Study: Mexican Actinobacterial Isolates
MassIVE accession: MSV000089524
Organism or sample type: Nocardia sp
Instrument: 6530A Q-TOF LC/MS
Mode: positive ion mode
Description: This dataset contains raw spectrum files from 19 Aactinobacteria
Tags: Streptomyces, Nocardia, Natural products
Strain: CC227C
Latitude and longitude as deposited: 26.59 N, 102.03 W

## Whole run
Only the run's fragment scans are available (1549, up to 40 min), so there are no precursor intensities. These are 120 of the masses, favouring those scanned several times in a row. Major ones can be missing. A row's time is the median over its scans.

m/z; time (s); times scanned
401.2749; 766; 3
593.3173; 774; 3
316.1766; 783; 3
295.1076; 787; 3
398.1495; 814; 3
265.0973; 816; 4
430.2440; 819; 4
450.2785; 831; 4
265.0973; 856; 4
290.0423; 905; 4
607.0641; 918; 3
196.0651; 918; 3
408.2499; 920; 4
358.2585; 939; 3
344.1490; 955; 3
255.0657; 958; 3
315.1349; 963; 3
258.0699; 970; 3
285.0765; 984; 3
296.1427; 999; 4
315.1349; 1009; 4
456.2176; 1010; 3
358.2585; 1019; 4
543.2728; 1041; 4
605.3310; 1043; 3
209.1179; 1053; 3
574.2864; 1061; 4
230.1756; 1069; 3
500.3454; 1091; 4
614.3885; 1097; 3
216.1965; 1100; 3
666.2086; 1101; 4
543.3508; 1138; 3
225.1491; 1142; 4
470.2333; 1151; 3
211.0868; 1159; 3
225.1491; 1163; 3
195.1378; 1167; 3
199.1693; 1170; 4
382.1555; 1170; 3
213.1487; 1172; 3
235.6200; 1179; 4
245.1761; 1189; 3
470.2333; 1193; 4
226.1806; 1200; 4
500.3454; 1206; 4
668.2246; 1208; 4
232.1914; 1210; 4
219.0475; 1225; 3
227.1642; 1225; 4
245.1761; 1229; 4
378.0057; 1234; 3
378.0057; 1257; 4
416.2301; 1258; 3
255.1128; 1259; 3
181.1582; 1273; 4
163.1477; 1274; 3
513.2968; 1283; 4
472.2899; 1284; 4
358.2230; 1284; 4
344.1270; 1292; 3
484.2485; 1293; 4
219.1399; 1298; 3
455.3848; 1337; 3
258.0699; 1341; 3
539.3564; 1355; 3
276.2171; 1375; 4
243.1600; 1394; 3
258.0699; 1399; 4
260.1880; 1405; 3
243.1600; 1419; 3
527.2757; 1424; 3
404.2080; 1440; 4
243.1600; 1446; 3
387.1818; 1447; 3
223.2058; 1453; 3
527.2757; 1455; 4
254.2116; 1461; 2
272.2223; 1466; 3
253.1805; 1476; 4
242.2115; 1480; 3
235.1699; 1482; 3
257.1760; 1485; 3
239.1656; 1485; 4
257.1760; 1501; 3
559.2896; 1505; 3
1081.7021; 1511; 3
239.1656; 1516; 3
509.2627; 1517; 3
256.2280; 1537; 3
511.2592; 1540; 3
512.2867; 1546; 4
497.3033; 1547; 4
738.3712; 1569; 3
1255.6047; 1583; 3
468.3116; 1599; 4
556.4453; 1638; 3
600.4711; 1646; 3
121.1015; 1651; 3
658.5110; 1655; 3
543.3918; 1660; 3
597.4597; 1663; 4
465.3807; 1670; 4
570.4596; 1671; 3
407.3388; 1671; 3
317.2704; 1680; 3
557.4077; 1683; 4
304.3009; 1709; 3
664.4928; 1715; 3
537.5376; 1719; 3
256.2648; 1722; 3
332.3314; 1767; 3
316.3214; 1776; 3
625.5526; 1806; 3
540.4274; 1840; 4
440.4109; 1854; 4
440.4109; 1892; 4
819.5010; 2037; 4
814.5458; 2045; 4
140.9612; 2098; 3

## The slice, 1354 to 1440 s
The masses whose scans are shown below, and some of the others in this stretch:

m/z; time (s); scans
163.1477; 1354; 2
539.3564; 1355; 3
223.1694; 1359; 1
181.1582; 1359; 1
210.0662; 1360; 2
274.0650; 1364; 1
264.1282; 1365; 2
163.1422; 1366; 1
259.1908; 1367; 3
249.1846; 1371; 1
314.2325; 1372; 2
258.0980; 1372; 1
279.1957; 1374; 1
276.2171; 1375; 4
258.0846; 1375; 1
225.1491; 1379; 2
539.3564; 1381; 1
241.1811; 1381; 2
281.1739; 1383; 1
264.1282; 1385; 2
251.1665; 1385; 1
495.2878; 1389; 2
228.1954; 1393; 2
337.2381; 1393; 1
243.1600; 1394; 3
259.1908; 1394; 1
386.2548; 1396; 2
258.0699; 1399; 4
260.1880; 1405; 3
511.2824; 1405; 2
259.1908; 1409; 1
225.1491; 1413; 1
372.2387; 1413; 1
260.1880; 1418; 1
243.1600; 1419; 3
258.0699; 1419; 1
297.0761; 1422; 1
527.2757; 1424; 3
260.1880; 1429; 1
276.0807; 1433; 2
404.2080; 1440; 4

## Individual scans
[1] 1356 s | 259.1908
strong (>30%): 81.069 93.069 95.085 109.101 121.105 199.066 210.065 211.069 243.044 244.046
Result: The ion is C14H27O4+. A better scan would help confirm this.

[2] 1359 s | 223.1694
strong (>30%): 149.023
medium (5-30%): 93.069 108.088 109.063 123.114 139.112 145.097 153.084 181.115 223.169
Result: Tentative composition C14H23O2+. Another ion of the same compound would help confirm this. Much of the strong signal is not assigned to this ion.

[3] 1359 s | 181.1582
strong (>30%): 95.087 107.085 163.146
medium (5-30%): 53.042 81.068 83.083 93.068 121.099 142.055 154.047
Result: Tentative composition C12H21O+. Another ion of the same compound would help confirm this.

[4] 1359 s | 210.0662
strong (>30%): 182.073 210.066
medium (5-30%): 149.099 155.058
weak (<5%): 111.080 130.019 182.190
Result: Tentative composition C12H8N3O+. A better scan would help confirm this.

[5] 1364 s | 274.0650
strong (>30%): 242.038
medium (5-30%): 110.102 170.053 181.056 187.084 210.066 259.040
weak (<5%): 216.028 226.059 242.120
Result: Formula candidates: C13H12N3O2S+, score 0.80. If right, neutral C13H11N3O2S, [M+H]+. Under C13H12N3O2S+: peaks explained: 242.038 C12H8N3OS+, 210.066 C12H8N3O+. Mass differences fit CH4O to 242.038.

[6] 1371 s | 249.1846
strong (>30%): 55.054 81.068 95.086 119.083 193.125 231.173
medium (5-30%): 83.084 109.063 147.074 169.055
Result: Tentative composition C16H25O2+. (p = 0.82).
Candidates, with the chance of each: Aspermytin A, CC1CCC2C(C=CC(C)(O)C2(C)C(=O)CCO)C1 as [M+H-H2O]+ 0.04; Cyperenoic acid, CC1CCC2(C)CC3=C(C(=O)O)CCC31C2(C)C as [M+H]+ 0.04; CC1(C)CCCC23CC24CC(=O)OC4(C)CCC13 as [M+H]+ 0.04; none of these 0.88
Annotated peaks: 55.054 = C4H7+; 81.068 = C6H9+; 83.084 = C6H11+; 95.086 = C7H11+; 109.063 = C7H9O+; 231.173 = C16H23O+ (loss of H2O)

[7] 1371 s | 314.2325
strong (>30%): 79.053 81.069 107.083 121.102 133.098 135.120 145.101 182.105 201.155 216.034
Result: Tentative composition C17H32NO4+. Much of the strong signal is not assigned to this ion.

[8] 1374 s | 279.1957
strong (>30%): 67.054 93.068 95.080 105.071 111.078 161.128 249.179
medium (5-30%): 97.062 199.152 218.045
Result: Tentative composition C17H27O3+. Much of the strong signal is not assigned to this ion.

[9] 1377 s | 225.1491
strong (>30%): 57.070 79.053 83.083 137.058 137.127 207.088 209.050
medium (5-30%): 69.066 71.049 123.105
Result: The ion is C13H21O3+. A better scan would help confirm this. (p = 0.91).
Annotated peaks: 57.070 = C4H9+; 71.049 = C4H7O+; 79.053 = C6H7+; 83.083 = C6H11+; 137.058 = C8H9O2+ (loss of C5H12O)

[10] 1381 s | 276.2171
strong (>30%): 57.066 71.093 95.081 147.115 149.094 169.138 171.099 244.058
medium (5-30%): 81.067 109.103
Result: Tentative composition C14H30NO4+. Another ion of the same compound would help confirm this. Much of the strong signal is not assigned to this ion.

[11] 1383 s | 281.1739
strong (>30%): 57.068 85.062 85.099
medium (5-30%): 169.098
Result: Tentative composition C14H26NaO4+. Another ion of the same compound would help confirm this. (p = 0.85).
Annotated peaks: 57.068 = C4H9+; 85.099 = C6H13+

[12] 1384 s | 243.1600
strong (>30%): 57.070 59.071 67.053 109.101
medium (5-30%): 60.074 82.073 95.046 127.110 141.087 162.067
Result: Tentative composition C13H23O4+. (p = 0.66).
Annotated peaks: 57.070 = C4H9+; 67.053 = C5H7+; 109.101 = C8H13+; 127.110 = C8H15O+

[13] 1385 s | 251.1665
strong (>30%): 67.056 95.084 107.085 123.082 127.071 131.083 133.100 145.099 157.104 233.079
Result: Tentative composition C15H23O3+. (p = 0.81).
Candidates for C15H22O3 [M+H]+, with the chance of each: CC1C(=O)OC2C1CCC1(C)CCC(=O)C(C)C21 0.10; CC1CC2OC(=O)C3(C)CCCC(C)(C23)C12CO2 0.03; none of these 0.87
Annotated peaks: 67.056 = C5H7+; 95.084 = C7H11+; 107.085 = C8H11+; 131.083 = C10H11+; 133.100 = C10H13+; 145.099 = C11H13+

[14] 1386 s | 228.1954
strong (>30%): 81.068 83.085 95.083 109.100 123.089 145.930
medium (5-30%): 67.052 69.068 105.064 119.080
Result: The ion is C13H26NO2+. A better scan would help confirm this. (p = 0.98).
Annotated peaks: 67.052 = C5H7+; 69.068 = C5H9+; 81.068 = C6H9+; 83.085 = C6H11+; 109.100 = C8H13+

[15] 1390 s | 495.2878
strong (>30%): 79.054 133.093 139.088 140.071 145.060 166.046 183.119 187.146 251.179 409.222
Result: Formula candidates: C26H43N2O5S+, score 0.08. Low-mass fragments fit 139.088 C7H11N2O+.

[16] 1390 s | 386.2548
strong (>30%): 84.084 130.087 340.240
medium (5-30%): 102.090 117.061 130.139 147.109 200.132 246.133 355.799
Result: Tentative composition C20H36NO6+. Much of the strong signal is not assigned to this ion.

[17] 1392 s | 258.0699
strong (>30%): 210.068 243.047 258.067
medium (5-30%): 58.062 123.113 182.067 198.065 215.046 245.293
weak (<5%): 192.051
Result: The ion is C13H12N3OS+. A better scan would help confirm this.

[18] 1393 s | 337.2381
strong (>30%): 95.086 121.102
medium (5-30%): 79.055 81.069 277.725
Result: C20H33O4+; most likely C20H32O4 as [M+H]+. No structure assigned. (p = 0.79).
Annotated peaks: 79.055 = C6H7+; 81.069 = C6H9+; 95.086 = C7H11+; 121.102 = C9H13+

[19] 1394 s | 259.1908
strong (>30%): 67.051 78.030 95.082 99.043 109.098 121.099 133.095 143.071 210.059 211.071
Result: Tentative composition C14H27O4+. A better scan would help confirm this.

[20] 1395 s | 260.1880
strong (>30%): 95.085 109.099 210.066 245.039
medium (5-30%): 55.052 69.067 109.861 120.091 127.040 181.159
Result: Tentative composition C13H26NO4+. A better scan would help confirm this. Much of the strong signal is not assigned to this ion.

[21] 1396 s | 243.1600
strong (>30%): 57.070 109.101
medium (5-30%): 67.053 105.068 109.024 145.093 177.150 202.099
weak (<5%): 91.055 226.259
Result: C13H23O4+; most likely C13H22O4 as [M+H]+. No structure assigned. A better scan would help confirm this. (p = 0.89).
Annotated peaks: 57.070 = C4H9+; 67.053 = C5H7+; 91.055 = C7H7+; 105.068 = C8H9+; 109.101 = C8H13+; 177.150 = C9H21O3+ (loss of C4H2O)

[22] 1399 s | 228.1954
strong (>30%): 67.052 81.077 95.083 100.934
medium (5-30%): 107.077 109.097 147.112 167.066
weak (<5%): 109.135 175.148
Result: Tentative composition C13H26NO2+. A better scan would help confirm this. Much of the strong signal is not assigned to this ion.

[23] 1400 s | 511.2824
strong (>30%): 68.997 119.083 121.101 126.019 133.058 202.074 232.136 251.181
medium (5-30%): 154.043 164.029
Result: Unknown.

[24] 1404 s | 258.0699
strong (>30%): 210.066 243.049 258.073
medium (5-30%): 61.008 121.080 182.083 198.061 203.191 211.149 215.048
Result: Mass differences fit CH4S to 210.066.

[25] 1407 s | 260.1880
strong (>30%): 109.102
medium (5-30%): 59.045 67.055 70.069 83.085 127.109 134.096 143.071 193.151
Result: Formula candidates: C13H26NO4+, score 0.27. Low-mass fragments fit 109.102 C8H13+, 83.085 C6H11+, 67.055 C5H7+.

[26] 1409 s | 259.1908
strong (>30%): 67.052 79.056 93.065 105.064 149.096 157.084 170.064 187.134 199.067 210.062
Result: Tentative composition C14H27O4+. A better scan would help confirm this. Much of the strong signal is not assigned to this ion.

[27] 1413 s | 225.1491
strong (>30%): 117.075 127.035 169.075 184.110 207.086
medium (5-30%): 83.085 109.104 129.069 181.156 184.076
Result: The ion is C13H21O3+. Another ion of the same compound would help confirm this. Much of the strong signal is not assigned to this ion.

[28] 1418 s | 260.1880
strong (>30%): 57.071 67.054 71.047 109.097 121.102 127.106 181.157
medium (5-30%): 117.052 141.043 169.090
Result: Low-mass fragments fit 57.071 C4H9+.

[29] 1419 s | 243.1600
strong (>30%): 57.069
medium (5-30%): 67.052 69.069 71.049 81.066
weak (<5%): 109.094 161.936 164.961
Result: C13H23O4+; most likely C13H22O4 as [M+H]+. No structure assigned. (p = 0.71).
Annotated peaks: 57.069 = C4H9+; 69.069 = C5H9+; 71.049 = C4H7O+

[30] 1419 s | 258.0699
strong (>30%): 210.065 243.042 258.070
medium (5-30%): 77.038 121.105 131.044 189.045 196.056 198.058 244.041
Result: The ion is C13H12N3OS+. A better scan would help confirm this. Much of the strong signal is not assigned to this ion.

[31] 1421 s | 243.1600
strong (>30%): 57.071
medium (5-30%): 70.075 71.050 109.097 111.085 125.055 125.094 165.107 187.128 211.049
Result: Tentative composition C13H23O4+. A better scan would help confirm this. (p = 0.69).
Annotated peaks: 57.071 = C4H9+; 71.050 = C4H7O+; 125.094 = C8H13O+

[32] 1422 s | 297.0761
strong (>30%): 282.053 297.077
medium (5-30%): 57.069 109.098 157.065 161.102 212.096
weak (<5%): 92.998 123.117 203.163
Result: Tentative composition C17H13O5+. (p = 0.72).
Annotated peaks: 157.065 = C11H9O+; 297.077 = C17H13O5+ precursor

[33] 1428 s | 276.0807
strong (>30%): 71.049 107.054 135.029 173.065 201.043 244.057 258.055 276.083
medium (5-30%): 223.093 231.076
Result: Tentative composition C13H14N3O2S+. A better scan would help confirm this. Much of the strong signal is not assigned to this ion.

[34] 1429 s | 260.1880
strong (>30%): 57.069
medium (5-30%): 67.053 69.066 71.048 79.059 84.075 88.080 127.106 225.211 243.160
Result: Formula candidates: C13H26NO4+, score 0.56. Under C13H26NO4+: peaks explained: 243.160 C13H23O4+, 71.048 C4H7O+, 67.053 C5H7+, 57.069 C4H9+. Mass differences fit NH3 to 243.160.

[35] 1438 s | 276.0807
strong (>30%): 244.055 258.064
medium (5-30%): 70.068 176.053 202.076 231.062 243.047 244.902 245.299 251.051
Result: [M+H]+ of C13H13N3O2S; a weak lead is Collismycin A, COc1cc(-c2ccccn2)nc(C=NO)c1SC or something close to it. A better scan would help confirm this. (p = 0.67).
Candidates for C13H13N3O2S [M+H]+, with the chance of each: Collismycin A, COc1cc(-c2ccccn2)nc(C=NO)c1SC 0.34; none of these 0.66
Annotated peaks: 176.053 = C10H10NS+; 244.055 = C12H10N3OS+ (loss of CH4O)

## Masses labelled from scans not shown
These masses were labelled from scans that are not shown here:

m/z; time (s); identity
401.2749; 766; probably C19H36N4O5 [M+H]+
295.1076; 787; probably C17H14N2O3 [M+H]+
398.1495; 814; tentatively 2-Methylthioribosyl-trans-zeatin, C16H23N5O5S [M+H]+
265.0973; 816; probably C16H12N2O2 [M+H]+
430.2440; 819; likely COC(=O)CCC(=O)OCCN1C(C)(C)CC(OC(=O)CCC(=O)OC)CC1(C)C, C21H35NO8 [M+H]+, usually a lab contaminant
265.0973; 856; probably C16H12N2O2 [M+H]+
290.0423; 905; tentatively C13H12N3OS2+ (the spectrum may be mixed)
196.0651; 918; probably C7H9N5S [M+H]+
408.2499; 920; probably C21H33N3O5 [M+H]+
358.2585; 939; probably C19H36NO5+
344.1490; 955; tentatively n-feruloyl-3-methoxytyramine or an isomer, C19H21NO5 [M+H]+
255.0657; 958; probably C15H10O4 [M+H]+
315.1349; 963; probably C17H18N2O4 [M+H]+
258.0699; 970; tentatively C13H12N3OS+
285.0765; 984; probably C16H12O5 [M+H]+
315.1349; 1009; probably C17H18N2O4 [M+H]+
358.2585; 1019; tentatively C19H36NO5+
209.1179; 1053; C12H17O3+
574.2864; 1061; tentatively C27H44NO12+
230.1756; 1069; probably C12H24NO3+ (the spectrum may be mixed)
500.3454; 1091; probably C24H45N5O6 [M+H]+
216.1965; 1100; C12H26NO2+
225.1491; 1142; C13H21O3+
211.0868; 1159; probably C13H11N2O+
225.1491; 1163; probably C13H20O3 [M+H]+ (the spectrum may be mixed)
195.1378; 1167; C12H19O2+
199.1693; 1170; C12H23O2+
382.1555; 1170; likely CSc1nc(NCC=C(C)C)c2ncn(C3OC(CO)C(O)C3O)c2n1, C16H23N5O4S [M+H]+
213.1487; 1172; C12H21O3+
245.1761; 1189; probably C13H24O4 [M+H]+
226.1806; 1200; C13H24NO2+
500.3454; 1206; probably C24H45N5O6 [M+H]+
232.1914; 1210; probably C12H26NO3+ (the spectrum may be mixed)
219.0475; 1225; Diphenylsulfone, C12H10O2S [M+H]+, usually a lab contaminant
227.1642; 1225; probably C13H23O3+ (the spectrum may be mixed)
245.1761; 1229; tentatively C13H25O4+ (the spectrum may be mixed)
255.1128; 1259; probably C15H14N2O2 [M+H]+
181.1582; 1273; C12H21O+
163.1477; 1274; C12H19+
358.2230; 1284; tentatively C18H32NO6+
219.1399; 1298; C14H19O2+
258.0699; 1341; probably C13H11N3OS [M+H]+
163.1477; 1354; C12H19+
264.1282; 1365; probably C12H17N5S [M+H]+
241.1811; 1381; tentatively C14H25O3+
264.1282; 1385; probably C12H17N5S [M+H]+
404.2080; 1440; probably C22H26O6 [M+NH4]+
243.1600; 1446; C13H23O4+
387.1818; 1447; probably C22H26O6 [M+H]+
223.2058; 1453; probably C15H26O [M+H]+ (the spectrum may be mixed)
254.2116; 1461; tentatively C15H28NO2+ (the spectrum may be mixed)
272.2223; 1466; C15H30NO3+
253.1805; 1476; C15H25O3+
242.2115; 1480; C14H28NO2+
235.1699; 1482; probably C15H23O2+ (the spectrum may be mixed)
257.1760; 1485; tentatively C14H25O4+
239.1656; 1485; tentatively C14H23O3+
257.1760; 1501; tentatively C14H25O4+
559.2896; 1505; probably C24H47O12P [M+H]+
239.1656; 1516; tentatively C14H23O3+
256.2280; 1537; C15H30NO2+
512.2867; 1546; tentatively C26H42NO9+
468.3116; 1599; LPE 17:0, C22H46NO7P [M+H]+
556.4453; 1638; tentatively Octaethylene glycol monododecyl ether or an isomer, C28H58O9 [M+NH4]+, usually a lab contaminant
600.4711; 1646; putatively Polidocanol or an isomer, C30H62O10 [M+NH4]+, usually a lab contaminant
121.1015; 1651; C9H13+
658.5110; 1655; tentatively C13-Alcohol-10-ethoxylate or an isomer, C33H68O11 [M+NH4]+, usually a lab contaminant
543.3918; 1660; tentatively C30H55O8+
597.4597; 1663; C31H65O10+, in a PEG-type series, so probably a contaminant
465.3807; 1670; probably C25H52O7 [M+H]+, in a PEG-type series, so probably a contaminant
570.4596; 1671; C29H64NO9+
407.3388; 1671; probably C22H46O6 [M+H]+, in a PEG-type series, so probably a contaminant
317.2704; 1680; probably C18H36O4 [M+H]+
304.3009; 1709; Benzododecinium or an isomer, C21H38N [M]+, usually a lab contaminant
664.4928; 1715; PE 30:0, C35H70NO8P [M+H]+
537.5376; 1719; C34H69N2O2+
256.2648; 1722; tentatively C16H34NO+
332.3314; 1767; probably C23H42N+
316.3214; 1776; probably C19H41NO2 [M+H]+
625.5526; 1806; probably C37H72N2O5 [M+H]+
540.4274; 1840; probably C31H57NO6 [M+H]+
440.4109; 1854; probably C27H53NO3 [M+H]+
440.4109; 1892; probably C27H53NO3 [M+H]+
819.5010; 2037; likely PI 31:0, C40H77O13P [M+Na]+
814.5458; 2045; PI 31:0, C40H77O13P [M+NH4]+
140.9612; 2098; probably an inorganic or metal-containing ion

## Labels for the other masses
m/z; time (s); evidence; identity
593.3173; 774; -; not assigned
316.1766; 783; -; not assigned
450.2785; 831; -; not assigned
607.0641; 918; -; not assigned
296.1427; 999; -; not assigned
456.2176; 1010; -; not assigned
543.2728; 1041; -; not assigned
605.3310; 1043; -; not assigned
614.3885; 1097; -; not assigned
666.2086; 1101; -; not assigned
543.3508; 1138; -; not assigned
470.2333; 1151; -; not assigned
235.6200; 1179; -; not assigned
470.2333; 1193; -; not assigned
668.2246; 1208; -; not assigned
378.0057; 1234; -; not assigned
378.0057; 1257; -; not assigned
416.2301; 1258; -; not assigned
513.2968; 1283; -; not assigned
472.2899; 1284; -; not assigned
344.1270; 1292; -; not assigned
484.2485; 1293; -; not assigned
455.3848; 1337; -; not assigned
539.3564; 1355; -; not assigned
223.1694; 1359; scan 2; tentatively C14H23O2+ (the spectrum may be mixed)
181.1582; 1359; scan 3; tentatively C12H21O+
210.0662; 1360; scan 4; tentatively C12H8N3O+
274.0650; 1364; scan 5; not assigned
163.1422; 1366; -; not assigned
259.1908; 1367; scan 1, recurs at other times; probably C14H27O4+ (perhaps background, or a peak's tail)
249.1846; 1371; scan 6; tentatively C16H25O2+
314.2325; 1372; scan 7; tentatively C17H32NO4+ (the spectrum may be mixed)
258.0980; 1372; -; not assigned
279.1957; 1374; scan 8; tentatively C17H27O3+ (the spectrum may be mixed)
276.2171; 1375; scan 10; tentatively C14H30NO4+ (the spectrum may be mixed)
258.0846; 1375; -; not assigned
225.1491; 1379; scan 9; probably C13H21O3+
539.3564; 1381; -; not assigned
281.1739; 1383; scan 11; tentatively C14H26NaO4+
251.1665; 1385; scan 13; tentatively C15H23O3+
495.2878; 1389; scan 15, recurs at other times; not assigned (perhaps background, or a peak's tail)
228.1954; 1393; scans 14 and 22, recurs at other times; probably C13H26NO2+ (perhaps background, or a peak's tail)
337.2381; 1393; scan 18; probably C20H32O4 [M+H]+
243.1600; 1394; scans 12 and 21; probably C13H22O4 [M+H]+
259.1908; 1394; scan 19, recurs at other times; tentatively C14H27O4+ (perhaps background, or a peak's tail)
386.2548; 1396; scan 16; tentatively C20H36NO6+ (the spectrum may be mixed)
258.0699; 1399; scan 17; probably C13H12N3OS+
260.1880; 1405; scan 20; tentatively C13H26NO4+ (the spectrum may be mixed)
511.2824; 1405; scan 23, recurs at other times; not assigned (perhaps background, or a peak's tail)
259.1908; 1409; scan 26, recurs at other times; tentatively C14H27O4+ (the spectrum may be mixed) (perhaps background, or a peak's tail)
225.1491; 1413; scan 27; probably C13H21O3+ (the spectrum may be mixed)
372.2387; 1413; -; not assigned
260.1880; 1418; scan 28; not assigned
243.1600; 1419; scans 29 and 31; probably C13H22O4 [M+H]+
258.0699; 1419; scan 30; probably C13H12N3OS+ (the spectrum may be mixed)
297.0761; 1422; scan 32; tentatively C17H13O5+
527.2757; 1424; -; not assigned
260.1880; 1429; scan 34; not assigned
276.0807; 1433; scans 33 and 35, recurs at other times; tentatively Collismycin A or an isomer, C13H13N3O2S [M+H]+ (perhaps background, or a peak's tail)
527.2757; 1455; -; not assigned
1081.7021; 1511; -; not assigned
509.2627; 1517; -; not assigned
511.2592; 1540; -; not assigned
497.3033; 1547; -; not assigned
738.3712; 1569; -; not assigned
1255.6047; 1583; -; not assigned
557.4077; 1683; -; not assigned